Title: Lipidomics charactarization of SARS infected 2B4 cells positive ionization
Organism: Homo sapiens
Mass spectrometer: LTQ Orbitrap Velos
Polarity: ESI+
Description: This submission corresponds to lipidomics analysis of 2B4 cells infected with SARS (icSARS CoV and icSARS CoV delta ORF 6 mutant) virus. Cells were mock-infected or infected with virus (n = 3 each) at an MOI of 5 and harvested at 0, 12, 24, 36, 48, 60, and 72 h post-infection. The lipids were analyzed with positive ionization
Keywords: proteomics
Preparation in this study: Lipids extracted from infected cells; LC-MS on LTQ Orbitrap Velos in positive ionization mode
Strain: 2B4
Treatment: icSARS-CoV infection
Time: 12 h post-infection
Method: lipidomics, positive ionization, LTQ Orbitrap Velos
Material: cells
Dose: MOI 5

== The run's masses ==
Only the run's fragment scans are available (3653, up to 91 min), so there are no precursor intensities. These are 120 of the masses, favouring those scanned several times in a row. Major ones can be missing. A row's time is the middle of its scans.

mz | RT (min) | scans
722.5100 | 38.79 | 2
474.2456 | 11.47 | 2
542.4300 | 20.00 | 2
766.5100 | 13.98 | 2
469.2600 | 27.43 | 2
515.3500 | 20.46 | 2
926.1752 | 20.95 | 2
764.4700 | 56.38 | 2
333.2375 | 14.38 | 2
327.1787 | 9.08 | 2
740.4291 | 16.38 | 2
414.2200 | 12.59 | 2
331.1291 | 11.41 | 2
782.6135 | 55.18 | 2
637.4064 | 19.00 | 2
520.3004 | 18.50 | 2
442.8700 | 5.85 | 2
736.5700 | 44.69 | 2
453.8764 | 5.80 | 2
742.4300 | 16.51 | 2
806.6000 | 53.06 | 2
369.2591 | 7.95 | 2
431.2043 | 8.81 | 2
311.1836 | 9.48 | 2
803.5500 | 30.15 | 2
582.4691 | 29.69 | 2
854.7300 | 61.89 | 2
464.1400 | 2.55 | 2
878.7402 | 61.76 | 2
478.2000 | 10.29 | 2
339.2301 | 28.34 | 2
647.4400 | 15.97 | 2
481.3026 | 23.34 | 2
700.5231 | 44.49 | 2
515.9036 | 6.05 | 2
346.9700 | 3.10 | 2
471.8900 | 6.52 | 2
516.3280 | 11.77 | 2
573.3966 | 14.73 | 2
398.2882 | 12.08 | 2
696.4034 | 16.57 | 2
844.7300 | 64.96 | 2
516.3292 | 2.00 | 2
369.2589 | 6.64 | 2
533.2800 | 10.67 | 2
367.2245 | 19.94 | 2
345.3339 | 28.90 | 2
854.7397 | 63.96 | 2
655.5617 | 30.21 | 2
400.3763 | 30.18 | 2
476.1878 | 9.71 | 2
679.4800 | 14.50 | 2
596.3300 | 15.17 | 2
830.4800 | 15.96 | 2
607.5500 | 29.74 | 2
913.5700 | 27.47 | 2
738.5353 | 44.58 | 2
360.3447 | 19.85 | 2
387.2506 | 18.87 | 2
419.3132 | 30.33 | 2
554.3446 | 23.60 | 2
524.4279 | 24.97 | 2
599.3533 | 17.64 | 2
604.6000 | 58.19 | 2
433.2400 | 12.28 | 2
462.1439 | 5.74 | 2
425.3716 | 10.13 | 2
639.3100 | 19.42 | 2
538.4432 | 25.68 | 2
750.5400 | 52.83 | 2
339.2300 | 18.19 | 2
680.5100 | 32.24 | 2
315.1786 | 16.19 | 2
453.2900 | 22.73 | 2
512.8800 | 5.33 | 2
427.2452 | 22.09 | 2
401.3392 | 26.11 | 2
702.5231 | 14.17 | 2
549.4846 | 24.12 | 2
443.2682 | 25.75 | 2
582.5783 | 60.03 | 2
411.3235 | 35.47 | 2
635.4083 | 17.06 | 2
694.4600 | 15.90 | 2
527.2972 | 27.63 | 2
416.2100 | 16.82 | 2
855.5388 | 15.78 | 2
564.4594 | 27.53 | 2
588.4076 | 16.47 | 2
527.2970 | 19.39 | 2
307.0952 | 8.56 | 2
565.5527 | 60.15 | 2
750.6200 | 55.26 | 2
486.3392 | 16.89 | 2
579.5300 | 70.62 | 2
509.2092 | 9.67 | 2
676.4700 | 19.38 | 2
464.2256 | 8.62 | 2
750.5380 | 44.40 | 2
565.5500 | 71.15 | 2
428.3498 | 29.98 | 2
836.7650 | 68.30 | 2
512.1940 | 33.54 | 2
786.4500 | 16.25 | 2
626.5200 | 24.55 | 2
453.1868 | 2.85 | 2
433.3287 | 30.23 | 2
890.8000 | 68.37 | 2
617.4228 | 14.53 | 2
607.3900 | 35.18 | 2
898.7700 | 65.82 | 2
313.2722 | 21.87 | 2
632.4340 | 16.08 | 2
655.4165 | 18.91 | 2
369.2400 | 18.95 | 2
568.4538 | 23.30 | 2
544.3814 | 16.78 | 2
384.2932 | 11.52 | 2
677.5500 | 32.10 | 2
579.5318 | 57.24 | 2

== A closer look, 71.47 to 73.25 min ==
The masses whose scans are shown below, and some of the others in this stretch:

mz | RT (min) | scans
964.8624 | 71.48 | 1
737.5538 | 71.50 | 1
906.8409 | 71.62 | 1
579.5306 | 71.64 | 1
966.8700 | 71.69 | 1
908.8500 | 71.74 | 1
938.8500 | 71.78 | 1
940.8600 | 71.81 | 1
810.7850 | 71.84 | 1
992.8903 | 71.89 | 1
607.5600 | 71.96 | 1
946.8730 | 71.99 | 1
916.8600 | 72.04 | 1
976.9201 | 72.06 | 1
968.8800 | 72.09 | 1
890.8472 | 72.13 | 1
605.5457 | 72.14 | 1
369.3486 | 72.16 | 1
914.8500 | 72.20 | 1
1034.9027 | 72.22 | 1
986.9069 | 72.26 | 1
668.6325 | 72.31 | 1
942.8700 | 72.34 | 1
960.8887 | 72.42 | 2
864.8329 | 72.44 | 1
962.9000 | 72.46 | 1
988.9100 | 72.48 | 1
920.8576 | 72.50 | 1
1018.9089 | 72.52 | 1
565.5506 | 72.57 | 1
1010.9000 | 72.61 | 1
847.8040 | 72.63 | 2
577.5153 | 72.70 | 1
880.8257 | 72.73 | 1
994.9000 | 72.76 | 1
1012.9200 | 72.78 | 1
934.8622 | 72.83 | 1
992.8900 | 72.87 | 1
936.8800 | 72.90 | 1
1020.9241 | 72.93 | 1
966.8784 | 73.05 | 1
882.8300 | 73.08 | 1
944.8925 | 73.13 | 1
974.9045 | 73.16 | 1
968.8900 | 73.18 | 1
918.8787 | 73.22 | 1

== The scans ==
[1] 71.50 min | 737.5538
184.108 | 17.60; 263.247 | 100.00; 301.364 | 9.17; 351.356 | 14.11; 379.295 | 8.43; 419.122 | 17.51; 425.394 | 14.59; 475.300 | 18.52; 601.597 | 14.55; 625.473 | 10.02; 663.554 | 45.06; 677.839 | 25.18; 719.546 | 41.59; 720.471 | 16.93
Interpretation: Mass differences fit H2O to 719.546, C2H2O3 to 663.554. No formula scored well. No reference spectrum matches.

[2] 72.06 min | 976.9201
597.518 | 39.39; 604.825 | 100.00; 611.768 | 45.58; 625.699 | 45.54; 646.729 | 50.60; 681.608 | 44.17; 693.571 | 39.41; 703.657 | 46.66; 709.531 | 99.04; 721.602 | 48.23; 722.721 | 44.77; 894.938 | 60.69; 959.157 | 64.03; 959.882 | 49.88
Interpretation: Ion formula probably C62H122NO6+.

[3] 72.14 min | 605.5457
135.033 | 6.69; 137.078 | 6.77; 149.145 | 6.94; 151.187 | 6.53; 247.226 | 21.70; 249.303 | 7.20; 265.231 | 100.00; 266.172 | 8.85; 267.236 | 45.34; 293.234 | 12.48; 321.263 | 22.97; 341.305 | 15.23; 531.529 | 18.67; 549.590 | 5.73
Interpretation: The ion is C39H73O4+. A better scan would help confirm this.

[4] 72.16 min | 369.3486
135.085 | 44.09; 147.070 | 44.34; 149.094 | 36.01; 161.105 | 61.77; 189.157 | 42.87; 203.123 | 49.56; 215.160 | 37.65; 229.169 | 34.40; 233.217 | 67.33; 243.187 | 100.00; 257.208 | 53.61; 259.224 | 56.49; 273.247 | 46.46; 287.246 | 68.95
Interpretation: The ion is C27H45+. A better scan would help confirm this. Some main peaks are unassigned, so the spectrum may be mixed.

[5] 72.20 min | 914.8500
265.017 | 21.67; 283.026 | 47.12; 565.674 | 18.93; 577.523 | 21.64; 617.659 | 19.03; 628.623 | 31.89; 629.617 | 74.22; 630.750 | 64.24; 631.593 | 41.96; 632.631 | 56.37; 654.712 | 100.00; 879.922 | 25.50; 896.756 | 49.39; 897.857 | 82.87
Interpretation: Ion formula probably C59H112NO5+. This ion alone may not settle the call.

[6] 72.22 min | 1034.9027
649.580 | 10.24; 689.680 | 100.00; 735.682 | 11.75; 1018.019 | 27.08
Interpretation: Ion formula probably C67H120NO6+. Estimated probability 0.74.
Assigned peaks: 689.680 = C49H87N+•; 735.682 = C47H91O5+

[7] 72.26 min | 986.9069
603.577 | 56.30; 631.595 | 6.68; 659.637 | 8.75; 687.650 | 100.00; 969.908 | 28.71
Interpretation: Ion formula probably C63H120NO6+. Estimated probability 0.74.
Assigned peaks: 687.650 = C45H85NO3+•; 969.908 = C63H119NO5+•

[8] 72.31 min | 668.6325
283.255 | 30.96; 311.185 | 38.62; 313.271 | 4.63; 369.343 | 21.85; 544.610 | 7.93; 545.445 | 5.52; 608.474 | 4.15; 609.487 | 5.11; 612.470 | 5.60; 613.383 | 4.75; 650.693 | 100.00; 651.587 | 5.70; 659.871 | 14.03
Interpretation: Ion formula probably C45H82NO2+. A better scan would help confirm this. Some main peaks are unassigned, so the spectrum may be mixed.

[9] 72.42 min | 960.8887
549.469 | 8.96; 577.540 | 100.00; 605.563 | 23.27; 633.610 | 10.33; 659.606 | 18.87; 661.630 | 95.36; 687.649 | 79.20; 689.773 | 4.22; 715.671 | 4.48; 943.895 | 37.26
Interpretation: Ion formula probably C61H118NO6+. A better scan would help confirm this.

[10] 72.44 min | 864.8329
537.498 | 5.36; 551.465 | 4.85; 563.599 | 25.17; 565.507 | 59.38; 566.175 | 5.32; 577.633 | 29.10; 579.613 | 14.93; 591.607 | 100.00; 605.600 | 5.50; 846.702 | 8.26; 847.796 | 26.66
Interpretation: Ion formula probably C55H110NO5+.

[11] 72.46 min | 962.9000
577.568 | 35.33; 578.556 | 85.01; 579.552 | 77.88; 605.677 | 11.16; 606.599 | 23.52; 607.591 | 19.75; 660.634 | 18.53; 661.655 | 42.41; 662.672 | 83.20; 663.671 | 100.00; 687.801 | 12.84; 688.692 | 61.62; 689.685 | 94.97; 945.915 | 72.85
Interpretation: Ion formula probably C61H120NO6+. A better scan would help confirm this.

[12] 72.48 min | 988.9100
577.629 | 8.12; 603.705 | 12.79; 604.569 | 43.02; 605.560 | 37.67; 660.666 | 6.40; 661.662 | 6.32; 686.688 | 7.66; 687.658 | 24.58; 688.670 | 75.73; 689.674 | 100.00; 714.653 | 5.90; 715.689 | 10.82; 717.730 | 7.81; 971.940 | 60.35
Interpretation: Ion formula probably C63H120NO6+. What was isolated is the M+2 isotope of that ion.

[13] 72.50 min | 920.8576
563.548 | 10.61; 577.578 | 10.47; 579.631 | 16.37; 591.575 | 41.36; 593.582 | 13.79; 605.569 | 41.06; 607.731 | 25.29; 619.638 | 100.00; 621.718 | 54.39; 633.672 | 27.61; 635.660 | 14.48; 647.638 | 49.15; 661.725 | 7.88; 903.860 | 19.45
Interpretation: Ion formula probably C58H114NO6+. Estimated probability 0.83.
Assigned peaks: 593.582 = C39H77O3+; 619.638 = C42H83O2+

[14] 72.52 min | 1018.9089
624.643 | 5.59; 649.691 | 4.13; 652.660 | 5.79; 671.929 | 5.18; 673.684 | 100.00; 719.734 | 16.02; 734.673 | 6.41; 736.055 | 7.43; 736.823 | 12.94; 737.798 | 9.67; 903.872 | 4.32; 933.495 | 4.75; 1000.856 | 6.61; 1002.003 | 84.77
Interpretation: Ion formula probably C67H120NO5+. This ion alone may not settle the call.

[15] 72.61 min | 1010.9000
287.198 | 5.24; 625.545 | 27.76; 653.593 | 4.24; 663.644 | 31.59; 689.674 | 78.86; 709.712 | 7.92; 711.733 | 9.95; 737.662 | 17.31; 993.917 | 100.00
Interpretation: Ion formula probably C65H120NO6+. A better scan would help confirm this.

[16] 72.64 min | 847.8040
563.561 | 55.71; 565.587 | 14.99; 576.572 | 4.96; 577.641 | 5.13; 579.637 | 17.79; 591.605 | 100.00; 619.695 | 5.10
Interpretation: Ion formula probably C55H107O5+.
Assigned peaks: 565.587 = C38H77O2+; 591.605 = C40H79O2+

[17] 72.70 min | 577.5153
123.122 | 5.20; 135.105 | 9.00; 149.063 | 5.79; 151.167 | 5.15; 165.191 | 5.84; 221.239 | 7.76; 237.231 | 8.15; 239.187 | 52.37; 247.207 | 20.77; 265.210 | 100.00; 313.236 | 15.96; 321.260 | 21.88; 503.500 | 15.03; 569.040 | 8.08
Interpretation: Ion formula probably C37H69O4+.

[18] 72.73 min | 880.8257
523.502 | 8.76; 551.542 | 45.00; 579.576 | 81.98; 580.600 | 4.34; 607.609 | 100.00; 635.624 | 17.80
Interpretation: Ion formula probably C55H110NO6+.

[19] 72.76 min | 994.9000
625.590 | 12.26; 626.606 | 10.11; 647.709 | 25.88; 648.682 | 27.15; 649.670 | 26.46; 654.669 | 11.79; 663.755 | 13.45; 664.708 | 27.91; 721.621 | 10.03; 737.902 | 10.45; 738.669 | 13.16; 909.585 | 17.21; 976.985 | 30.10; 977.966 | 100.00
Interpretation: Ion formula probably C65H118NO5+. What was isolated is the M+2 isotope of that ion.

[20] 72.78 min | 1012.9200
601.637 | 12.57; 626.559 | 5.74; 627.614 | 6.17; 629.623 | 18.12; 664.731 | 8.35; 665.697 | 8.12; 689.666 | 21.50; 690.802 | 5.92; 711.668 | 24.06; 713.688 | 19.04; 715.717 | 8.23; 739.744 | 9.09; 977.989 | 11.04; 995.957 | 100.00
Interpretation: Ion formula probably C65H122NO6+. Some main peaks are unassigned, so the spectrum may be mixed.

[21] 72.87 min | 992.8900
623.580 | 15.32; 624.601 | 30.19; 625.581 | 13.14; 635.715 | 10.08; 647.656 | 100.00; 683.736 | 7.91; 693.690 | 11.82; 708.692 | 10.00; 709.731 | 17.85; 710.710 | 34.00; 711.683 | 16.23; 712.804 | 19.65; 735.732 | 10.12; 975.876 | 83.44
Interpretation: Ion formula probably C65H118NO5+. A better scan would help confirm this. Estimated probability 0.67.
Assigned peaks: 693.690 = C49H89O+; 711.683 = C45H91O5+; 735.732 = C52H95O+

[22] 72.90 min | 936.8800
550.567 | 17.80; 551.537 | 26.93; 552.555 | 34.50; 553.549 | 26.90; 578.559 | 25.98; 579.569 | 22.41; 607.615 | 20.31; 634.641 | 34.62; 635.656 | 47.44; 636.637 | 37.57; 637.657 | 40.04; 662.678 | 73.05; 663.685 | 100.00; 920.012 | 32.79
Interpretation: Ion formula probably C59H116NO6+. What was isolated is the M+2 isotope of that ion. Estimated probability 0.58.

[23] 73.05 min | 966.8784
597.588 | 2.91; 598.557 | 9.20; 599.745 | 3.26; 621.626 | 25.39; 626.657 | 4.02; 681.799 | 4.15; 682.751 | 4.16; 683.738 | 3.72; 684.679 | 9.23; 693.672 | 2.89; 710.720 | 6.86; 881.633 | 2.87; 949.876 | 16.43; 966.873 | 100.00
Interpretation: Ion formula probably C61H117NNaO5+. This ion alone may not settle the call. Estimated probability 0.70.
Assigned peaks: 626.657 = C44H84N+; 693.672 = C45H89O4+; 949.876 = C61H116NNaO4+•; 966.873 = precursor

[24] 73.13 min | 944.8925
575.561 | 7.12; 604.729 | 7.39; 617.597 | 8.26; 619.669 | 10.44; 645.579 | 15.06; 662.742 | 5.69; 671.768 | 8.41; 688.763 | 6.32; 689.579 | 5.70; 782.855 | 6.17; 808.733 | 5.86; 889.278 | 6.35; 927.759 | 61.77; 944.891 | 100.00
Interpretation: Ion formula probably C61H118NO5+. A better scan would help confirm this.

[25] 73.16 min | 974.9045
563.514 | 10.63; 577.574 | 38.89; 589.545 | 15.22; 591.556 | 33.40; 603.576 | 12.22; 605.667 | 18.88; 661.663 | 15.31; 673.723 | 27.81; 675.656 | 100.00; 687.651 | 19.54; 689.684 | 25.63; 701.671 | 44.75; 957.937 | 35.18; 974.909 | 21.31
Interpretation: Ion formula probably C62H120NO6+.

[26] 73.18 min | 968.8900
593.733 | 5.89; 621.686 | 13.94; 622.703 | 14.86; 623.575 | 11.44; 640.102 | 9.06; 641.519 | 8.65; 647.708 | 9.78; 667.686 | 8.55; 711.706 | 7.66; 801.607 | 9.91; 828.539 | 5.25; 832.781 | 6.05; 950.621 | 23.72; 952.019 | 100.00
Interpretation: Ion formula probably C63H118NO5+. A better scan would help confirm this. Some main peaks are unassigned, so the spectrum may be mixed.

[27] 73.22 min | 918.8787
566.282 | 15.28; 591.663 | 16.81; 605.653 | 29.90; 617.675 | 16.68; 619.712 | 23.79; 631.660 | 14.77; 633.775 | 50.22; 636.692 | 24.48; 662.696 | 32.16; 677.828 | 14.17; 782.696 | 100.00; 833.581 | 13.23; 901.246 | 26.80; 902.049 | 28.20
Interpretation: Ion formula probably C59H116NO5+. A better scan would help confirm this.

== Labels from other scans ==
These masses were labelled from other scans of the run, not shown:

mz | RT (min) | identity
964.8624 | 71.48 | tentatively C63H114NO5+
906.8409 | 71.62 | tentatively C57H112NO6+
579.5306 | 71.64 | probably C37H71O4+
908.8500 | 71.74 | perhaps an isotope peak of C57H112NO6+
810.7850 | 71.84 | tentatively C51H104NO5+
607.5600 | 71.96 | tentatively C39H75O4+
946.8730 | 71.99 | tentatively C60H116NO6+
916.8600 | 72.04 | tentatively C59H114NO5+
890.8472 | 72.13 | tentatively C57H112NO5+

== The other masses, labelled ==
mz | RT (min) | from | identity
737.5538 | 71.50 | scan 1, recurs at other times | unknown (perhaps background, or a peak's tail)
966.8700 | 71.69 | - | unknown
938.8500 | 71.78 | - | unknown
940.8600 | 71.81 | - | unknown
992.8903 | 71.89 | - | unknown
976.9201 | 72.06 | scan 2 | tentatively C62H122NO6+
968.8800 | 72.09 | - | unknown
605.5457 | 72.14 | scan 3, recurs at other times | probably C39H73O4+ (perhaps background, or a peak's tail)
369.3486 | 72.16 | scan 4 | probably C27H45+ (the spectrum may be mixed)
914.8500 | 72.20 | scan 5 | tentatively C59H112NO5+
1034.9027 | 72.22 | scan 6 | tentatively C67H120NO6+
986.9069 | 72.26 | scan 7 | tentatively C63H120NO6+
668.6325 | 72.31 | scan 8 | tentatively C45H82NO2+ (the spectrum may be mixed)
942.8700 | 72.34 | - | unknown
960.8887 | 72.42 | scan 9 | tentatively C61H118NO6+
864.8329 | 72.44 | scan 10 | tentatively C55H110NO5+
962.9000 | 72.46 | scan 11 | tentatively C61H120NO6+
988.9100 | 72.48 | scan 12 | perhaps an isotope peak of C63H120NO6+
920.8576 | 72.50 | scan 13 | tentatively C58H114NO6+
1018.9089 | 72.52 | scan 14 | tentatively C67H120NO5+
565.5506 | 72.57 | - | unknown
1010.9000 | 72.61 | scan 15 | tentatively C65H120NO6+
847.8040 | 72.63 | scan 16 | tentatively C55H107O5+
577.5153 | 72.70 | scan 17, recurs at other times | tentatively C37H69O4+ (perhaps background, or a peak's tail)
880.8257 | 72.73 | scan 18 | tentatively C55H110NO6+
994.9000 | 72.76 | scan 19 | perhaps an isotope peak of C65H118NO5+
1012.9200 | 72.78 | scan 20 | tentatively C65H122NO6+ (the spectrum may be mixed)
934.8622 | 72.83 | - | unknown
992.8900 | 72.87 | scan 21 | tentatively C65H118NO5+
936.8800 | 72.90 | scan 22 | perhaps an isotope peak of C59H116NO6+
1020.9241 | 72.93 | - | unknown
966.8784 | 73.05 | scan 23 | tentatively C61H117NNaO5+
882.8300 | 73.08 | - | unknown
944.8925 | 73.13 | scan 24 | tentatively C61H118NO5+
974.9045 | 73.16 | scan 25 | tentatively C62H120NO6+
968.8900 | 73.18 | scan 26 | tentatively C63H118NO5+ (the spectrum may be mixed)
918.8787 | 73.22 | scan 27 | tentatively C59H116NO5+